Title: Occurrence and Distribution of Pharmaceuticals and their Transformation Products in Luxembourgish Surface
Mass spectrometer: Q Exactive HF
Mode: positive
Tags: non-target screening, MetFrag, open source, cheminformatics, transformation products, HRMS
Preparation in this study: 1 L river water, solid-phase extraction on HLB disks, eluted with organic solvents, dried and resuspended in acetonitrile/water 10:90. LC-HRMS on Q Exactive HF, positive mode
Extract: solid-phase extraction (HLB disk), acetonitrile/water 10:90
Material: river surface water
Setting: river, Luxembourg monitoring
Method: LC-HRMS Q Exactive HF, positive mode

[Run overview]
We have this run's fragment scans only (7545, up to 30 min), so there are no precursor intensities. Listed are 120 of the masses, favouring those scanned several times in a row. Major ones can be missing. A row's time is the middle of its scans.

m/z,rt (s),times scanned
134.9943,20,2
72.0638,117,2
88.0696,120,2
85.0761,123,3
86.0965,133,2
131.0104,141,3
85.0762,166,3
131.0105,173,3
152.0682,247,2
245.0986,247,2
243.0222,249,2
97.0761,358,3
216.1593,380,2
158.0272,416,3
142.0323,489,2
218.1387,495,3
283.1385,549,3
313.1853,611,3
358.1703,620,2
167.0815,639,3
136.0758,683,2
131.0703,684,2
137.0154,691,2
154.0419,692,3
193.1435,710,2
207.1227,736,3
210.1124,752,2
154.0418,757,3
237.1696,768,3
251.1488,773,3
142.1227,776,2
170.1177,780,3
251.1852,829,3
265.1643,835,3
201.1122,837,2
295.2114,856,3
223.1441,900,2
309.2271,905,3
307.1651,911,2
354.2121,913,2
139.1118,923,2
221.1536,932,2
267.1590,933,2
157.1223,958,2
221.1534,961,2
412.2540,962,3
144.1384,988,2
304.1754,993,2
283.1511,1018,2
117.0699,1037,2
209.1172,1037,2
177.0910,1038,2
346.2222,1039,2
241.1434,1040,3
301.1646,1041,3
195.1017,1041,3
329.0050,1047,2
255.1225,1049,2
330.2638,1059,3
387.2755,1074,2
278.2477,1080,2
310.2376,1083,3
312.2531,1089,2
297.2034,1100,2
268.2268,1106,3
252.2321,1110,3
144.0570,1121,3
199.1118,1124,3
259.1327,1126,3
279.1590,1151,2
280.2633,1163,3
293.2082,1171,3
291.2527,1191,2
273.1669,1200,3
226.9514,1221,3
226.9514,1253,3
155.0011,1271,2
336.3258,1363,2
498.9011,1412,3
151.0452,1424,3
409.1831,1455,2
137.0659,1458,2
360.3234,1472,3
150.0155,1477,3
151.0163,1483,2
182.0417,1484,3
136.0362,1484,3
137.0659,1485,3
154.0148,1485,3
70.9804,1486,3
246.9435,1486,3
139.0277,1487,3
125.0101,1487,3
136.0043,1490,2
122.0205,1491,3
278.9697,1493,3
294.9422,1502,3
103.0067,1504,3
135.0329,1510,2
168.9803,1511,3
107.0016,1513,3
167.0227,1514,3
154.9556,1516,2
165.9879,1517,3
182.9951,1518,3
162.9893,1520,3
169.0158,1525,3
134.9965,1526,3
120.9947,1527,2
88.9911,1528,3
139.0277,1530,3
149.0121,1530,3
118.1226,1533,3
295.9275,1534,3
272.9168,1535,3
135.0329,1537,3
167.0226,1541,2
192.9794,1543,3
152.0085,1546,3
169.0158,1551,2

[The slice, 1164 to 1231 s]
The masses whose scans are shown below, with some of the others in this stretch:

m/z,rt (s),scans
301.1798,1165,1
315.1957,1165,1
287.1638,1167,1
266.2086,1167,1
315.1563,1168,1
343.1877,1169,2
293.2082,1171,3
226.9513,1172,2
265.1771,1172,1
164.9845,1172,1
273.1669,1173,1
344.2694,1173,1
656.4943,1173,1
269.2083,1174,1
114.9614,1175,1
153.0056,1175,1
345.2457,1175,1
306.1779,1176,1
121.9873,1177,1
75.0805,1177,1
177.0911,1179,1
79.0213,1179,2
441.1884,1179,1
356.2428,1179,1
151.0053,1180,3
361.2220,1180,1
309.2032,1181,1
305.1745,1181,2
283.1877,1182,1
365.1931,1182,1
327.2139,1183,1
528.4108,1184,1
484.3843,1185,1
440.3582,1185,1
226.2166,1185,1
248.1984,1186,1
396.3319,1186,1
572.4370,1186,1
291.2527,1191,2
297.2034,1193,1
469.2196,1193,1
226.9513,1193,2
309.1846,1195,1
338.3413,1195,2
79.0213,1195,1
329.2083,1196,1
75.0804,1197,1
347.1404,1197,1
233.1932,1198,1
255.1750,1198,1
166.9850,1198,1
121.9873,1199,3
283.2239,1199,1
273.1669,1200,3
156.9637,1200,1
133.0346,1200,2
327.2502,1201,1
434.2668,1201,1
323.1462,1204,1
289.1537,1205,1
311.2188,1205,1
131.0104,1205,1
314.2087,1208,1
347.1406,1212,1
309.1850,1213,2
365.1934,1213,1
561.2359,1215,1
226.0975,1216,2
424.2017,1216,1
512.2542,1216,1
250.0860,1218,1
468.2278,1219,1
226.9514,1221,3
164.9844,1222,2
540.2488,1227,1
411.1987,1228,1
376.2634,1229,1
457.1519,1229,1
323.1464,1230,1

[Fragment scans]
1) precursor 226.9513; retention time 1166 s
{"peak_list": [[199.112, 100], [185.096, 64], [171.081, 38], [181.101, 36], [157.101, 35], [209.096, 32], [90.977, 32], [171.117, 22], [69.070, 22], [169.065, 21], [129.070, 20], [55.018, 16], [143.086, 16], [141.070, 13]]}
Reads as salt cluster ion. A better scan would help confirm this.

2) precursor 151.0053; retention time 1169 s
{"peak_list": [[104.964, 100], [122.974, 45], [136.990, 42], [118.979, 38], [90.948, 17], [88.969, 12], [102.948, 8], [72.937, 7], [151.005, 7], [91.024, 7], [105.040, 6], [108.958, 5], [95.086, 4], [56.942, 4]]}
Probably not a sample metabolite as such: iron adduct ion, FeC3H11O3+.

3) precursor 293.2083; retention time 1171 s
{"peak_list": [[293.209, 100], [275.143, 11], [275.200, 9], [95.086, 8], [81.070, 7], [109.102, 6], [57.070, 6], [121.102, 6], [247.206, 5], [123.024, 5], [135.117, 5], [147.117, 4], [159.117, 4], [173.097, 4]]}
Fragments with one fitting formula: 109.102 C8H13+, 95.086 C7H11+, 81.070 C6H9+, 57.070 C4H9+.

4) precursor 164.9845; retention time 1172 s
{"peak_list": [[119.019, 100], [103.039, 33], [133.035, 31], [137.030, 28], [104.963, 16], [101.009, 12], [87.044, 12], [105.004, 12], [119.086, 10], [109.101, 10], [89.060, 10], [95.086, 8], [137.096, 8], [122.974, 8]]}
Losses from the precursor: C2H4O2 to 104.963.

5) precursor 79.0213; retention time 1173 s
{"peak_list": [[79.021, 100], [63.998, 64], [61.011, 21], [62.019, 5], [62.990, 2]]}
[M+H]+ of C2H6OS: Dimethyl sulfoxide, C[S+](C)[O-].
Ranked candidates for C2H6OS [M+H]+:
Dimethyl sulfoxide, C[S+](C)[O-] (0.90)
something else (0.10)
Peak assignments:
61.011 C2H5S+ (loss of H2O)
79.021 C2H7OS+ precursor

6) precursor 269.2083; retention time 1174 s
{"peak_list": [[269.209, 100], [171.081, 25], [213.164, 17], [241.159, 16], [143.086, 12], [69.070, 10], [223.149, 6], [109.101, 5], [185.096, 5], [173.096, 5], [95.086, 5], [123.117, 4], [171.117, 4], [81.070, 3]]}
Best ion formula, uncertain: C14H30NaO3+. This ion alone may not settle the call.

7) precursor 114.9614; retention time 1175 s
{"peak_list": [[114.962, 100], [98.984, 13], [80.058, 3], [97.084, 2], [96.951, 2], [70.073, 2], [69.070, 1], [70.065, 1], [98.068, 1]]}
Losses from the precursor: H2O to 96.951.

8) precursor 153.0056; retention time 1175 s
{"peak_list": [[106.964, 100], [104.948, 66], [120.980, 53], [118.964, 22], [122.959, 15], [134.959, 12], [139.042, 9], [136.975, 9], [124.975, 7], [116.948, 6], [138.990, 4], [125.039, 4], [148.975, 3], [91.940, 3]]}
Reads as inorganic or metal-containing ion.

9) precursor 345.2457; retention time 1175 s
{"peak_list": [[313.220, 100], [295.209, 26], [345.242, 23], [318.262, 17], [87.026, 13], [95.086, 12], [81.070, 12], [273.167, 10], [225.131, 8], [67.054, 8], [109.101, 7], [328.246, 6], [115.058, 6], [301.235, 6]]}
Losses from the precursor: CH4O to 313.220. Fragments with one fitting formula: 109.101 C8H13+, 95.086 C7H11+, 81.070 C6H9+, 67.054 C5H7+. Formula candidates: C19H37O3S+ 0.27.

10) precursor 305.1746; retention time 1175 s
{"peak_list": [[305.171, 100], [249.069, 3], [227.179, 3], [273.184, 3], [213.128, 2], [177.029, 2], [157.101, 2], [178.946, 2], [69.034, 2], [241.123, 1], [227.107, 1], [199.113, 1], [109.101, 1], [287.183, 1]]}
Fragments with one fitting formula: 157.101 C12H13+, 109.101 C8H13+, 69.034 C4H5O+.

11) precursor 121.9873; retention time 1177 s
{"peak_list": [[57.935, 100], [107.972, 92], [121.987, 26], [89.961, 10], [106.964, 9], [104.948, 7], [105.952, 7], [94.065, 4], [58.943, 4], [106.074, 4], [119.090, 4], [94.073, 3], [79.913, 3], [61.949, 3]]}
Reads as inorganic or metal-containing ion.

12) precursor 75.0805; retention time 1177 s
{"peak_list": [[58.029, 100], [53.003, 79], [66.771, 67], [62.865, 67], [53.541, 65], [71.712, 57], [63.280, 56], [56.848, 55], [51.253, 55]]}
Ion C4H11O+, likely [M+H]+ of C4H10O; structure open.

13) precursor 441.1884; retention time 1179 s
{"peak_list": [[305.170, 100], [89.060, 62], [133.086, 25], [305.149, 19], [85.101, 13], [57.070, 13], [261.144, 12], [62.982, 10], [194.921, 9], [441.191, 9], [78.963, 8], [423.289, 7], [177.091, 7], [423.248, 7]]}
Best ion formula, uncertain: C23H30NaO7+. A better scan would help confirm this.

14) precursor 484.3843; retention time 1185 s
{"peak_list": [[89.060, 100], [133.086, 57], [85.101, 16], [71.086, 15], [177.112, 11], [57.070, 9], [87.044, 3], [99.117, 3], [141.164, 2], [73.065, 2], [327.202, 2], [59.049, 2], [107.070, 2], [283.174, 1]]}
Tentatively CCCCCCCCCCOCCOCCOCCOCCOCCOCCOCCO or a related isomer (C24H50O8, [M+NH4]+). Likely class: Organooxygen compounds.
Peak assignments:
57.070 C4H9+
71.086 C5H11+
85.101 C6H13+
89.060 C4H9O2+
133.086 C6H13O3+
177.112 C8H17O4+

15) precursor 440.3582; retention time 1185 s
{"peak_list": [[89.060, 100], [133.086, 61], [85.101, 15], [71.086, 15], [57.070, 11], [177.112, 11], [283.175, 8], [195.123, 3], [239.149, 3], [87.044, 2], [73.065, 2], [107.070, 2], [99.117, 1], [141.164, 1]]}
Tentatively CCCCCCCCCCOCCOCCOCCOCCOCCOCCO or a related isomer (C22H46O7, [M+NH4]+).
Peak assignments:
57.070 C4H9+
71.086 C5H11+
85.101 C6H13+
89.060 C4H9O2+
133.086 C6H13O3+
177.112 C8H17O4+
283.175 C12H27O7+ (loss of C10H23N)

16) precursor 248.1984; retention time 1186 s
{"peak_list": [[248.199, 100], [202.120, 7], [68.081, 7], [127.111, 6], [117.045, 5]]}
Ion formula C14H27NNaO+; adduct and structure open. This ion alone may not settle the call.

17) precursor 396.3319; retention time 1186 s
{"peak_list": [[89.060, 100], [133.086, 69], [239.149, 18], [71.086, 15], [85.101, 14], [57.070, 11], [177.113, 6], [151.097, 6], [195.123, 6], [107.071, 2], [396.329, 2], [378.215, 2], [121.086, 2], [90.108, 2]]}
Tentatively 2-[2-[2-[2-(2-decoxyethoxy)ethoxy]ethoxy]ethoxy]ethanol, CCCCCCCCCCOCCOCCOCCOCCOCCO or a related isomer (C20H42O6, [M+NH4]+). Likely class: Organooxygen compounds.
Peak assignments:
57.070 C4H9+
71.086 C5H11+
85.101 C6H13+
89.060 C4H9O2+
133.086 C6H13O3+
151.097 C6H15O4+
177.113 C8H17O4+
195.123 C8H19O5+
239.149 C10H23O6+ (loss of C10H23N)
396.329 C20H46NO6+ precursor

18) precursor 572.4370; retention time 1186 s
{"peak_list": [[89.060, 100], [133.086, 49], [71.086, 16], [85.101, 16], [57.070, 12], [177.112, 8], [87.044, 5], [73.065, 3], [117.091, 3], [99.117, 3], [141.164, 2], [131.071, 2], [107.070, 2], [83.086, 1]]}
Tentatively CCCCCCCCCCOCCOCCOCCOCCOCCOCCOCCOCCOCCO or a related isomer (C28H58O10, [M+NH4]+). Likely class: Organooxygen compounds.
Peak assignments:
57.070 C4H9+
71.086 C5H11+
85.101 C6H13+
87.044 C4H7O2+
89.060 C4H9O2+
133.086 C6H13O3+
177.112 C8H17O4+

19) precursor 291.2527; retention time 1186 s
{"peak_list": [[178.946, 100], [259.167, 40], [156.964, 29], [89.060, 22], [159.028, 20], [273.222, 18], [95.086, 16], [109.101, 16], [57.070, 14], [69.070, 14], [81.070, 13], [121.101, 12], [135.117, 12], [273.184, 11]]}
Ion formula C16H35O4+; adduct and structure open. A better scan would help confirm this.

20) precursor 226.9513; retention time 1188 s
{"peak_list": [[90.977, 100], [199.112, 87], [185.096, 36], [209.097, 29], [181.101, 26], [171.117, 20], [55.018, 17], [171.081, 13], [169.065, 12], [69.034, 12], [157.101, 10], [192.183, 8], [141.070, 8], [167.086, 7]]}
Reads as salt cluster ion.

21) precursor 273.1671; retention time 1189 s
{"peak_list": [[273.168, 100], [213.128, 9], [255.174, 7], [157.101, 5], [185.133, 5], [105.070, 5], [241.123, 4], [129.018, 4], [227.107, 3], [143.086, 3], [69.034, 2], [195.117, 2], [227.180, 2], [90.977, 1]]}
Fragments with one fitting formula: 157.101 C12H13+, 143.086 C11H11+, 105.070 C8H9+.

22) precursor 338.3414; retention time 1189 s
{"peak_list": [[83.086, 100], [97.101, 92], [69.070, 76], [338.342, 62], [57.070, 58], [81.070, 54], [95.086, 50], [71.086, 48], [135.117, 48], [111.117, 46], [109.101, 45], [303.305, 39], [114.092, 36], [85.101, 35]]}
Ion C22H44NO+, likely [M+H]+ of C22H43NO; structure open. Likely class: Fatty Acyls.
Peak assignments:
57.070 C4H9+
69.070 C5H9+
71.086 C5H11+
81.070 C6H9+
83.086 C6H11+
85.101 C6H13+
95.086 C7H11+
97.101 C7H13+
109.101 C8H13+
111.117 C8H15+
114.092 C6H12NO+
135.117 C10H15+
303.305 C22H39+ (loss of H2O + NH3)
338.342 C22H44NO+ precursor

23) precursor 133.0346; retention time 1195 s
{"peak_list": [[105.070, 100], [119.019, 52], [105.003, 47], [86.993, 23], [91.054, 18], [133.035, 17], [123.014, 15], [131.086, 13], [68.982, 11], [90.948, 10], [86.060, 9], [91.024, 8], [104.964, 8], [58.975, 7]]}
Probably not a sample metabolite as such: magnesium adduct ion, MgC3H9O4+.

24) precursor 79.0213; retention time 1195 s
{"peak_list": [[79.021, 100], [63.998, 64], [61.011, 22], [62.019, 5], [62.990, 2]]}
[M+H]+ of C2H6OS: Dimethyl sulfoxide, C[S+](C)[O-].
Ranked candidates for C2H6OS [M+H]+:
Dimethyl sulfoxide, C[S+](C)[O-] (0.90)
something else (0.10)
Peak assignments:
61.011 C2H5S+ (loss of H2O)
79.021 C2H7OS+ precursor

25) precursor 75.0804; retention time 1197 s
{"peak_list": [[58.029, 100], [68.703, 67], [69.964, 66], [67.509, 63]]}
Best ion formula, uncertain: C4H11O+. A better scan would help confirm this.

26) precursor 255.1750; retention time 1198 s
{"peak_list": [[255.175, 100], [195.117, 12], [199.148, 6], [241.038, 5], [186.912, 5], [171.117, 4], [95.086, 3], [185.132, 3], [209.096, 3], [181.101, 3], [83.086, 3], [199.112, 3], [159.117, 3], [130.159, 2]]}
Ion formula C13H28NaOS+; adduct and structure open. This ion alone may not settle the call.

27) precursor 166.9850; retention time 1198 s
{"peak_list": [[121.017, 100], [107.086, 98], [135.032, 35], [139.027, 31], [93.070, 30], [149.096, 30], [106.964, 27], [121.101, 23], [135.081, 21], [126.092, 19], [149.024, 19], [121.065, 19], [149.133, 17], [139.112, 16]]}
Reads as inorganic or metal-containing ion. A better scan would help confirm this.

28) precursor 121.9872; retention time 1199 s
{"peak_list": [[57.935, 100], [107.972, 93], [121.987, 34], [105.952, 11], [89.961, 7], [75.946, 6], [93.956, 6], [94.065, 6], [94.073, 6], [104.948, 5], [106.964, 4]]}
Reads as inorganic or metal-containing ion.

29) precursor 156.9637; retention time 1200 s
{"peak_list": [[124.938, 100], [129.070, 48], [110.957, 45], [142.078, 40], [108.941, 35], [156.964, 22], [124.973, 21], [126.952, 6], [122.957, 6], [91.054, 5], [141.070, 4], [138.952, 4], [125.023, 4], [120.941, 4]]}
Reads as inorganic or metal-containing ion.

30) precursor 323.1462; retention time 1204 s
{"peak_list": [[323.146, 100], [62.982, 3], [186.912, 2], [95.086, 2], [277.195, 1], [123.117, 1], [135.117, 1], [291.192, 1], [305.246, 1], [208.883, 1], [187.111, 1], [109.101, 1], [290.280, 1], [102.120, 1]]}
Best ion formula, uncertain: C15H24NaO6+. This spectrum alone may not be enough to confirm it.

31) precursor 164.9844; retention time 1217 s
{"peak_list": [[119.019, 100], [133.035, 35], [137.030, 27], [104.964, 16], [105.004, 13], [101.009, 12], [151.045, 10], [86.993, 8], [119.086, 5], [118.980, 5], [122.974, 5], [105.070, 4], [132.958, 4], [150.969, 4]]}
Losses from the precursor: C2H4O2 to 104.964.

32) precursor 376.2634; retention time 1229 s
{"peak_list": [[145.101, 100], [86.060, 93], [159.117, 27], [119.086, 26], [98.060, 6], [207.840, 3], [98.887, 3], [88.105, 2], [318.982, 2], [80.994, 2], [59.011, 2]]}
Best ion formula, uncertain: C26H34NO+.
Peak assignments:
86.060 C4H8NO+
98.060 C5H8NO+
119.086 C9H11+
145.101 C11H13+
159.117 C12H15+

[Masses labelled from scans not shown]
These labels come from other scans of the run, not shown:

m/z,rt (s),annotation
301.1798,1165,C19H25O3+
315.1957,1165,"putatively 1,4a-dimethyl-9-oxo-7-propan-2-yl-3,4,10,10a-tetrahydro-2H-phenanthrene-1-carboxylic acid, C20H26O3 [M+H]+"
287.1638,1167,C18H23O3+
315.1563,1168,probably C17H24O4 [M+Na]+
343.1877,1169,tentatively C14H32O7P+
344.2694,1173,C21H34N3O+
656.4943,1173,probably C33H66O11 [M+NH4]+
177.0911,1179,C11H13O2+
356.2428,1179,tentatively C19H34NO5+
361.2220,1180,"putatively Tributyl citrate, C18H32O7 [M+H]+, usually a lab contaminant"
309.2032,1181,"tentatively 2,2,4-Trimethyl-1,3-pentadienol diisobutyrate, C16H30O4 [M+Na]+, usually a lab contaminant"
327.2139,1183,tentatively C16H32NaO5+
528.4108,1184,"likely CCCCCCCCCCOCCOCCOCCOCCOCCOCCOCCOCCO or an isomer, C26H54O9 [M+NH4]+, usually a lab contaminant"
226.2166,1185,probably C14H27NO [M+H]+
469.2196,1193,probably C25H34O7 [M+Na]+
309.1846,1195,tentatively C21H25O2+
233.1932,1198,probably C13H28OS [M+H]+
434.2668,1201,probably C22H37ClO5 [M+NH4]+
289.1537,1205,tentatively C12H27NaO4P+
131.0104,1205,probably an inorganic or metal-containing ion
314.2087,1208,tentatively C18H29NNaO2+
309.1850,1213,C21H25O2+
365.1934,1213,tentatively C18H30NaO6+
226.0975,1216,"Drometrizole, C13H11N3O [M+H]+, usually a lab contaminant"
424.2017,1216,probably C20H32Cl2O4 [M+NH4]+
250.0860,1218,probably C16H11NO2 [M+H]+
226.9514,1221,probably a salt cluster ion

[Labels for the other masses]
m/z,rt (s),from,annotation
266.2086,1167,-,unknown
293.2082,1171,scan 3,unknown
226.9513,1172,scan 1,probably a salt cluster ion
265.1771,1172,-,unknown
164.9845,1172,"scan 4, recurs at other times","unknown (perhaps background, or a peak's tail)"
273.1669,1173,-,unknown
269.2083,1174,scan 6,tentatively C14H30NaO3+
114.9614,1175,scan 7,unknown
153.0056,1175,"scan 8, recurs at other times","probably an inorganic or metal-containing ion (perhaps background, or a peak's tail)"
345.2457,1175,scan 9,unknown
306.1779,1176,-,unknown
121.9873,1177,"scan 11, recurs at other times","probably an inorganic or metal-containing ion (perhaps background, or a peak's tail)"
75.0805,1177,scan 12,probably C4H10O [M+H]+
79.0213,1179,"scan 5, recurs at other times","Dimethyl sulfoxide, C2H6OS [M+H]+, usually a lab contaminant (perhaps background, or a peak's tail)"
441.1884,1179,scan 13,tentatively C23H30NaO7+
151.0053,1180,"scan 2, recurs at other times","probably an iron adduct ion (perhaps background, or a peak's tail)"
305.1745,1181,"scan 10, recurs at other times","unknown (perhaps background, or a peak's tail)"
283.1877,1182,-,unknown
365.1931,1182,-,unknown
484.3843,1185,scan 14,"tentatively CCCCCCCCCCOCCOCCOCCOCCOCCOCCOCCO or an isomer, C24H50O8 [M+NH4]+, usually a lab contaminant"
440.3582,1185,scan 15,"tentatively CCCCCCCCCCOCCOCCOCCOCCOCCOCCO or an isomer, C22H46O7 [M+NH4]+, usually a lab contaminant"
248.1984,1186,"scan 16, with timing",probably [M+Na]+ of the molecule that gives 226.2166 (C14H27NO)
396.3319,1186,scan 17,"tentatively 2-[2-[2-[2-(2-decoxyethoxy)ethoxy]ethoxy]ethoxy]ethanol or an isomer, C20H42O6 [M+NH4]+, usually a lab contaminant"
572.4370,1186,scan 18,"tentatively CCCCCCCCCCOCCOCCOCCOCCOCCOCCOCCOCCOCCO or an isomer, C28H58O10 [M+NH4]+, usually a lab contaminant"
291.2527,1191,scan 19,probably C16H35O4+
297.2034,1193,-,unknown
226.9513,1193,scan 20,probably a salt cluster ion
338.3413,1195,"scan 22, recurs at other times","probably C22H43NO [M+H]+ (perhaps background, or a peak's tail)"
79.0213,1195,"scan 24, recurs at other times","Dimethyl sulfoxide, C2H6OS [M+H]+, usually a lab contaminant (perhaps background, or a peak's tail)"
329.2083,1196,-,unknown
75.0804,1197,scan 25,tentatively C4H11O+
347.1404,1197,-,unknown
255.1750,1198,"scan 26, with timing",probably [M+Na]+ of the molecule that gives 233.1932 (C13H28OS)
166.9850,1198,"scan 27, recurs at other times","probably an inorganic or metal-containing ion (perhaps background, or a peak's tail)"
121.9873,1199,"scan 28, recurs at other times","probably an inorganic or metal-containing ion (perhaps background, or a peak's tail)"
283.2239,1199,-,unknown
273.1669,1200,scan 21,unknown
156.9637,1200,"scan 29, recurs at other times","probably an inorganic or metal-containing ion (perhaps background, or a peak's tail)"
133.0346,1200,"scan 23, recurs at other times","probably a magnesium adduct ion (perhaps background, or a peak's tail)"
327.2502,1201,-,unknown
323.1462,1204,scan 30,tentatively C15H24NaO6+
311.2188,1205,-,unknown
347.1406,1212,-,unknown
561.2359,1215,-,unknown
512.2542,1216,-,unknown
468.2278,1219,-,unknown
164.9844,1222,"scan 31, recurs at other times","unknown (perhaps background, or a peak's tail)"
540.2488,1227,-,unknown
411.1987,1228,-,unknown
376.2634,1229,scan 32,tentatively C26H34NO+
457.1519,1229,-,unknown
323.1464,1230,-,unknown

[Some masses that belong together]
- At 1185 s, 2 masses probably come from one molecule, C14H27NO: 226.2166 [M+H]+ and 248.1984 [M+Na]+.
- At 1198 s, 2 masses probably come from one molecule, C13H28OS: 233.1932 [M+H]+ and 255.1750 [M+Na]+.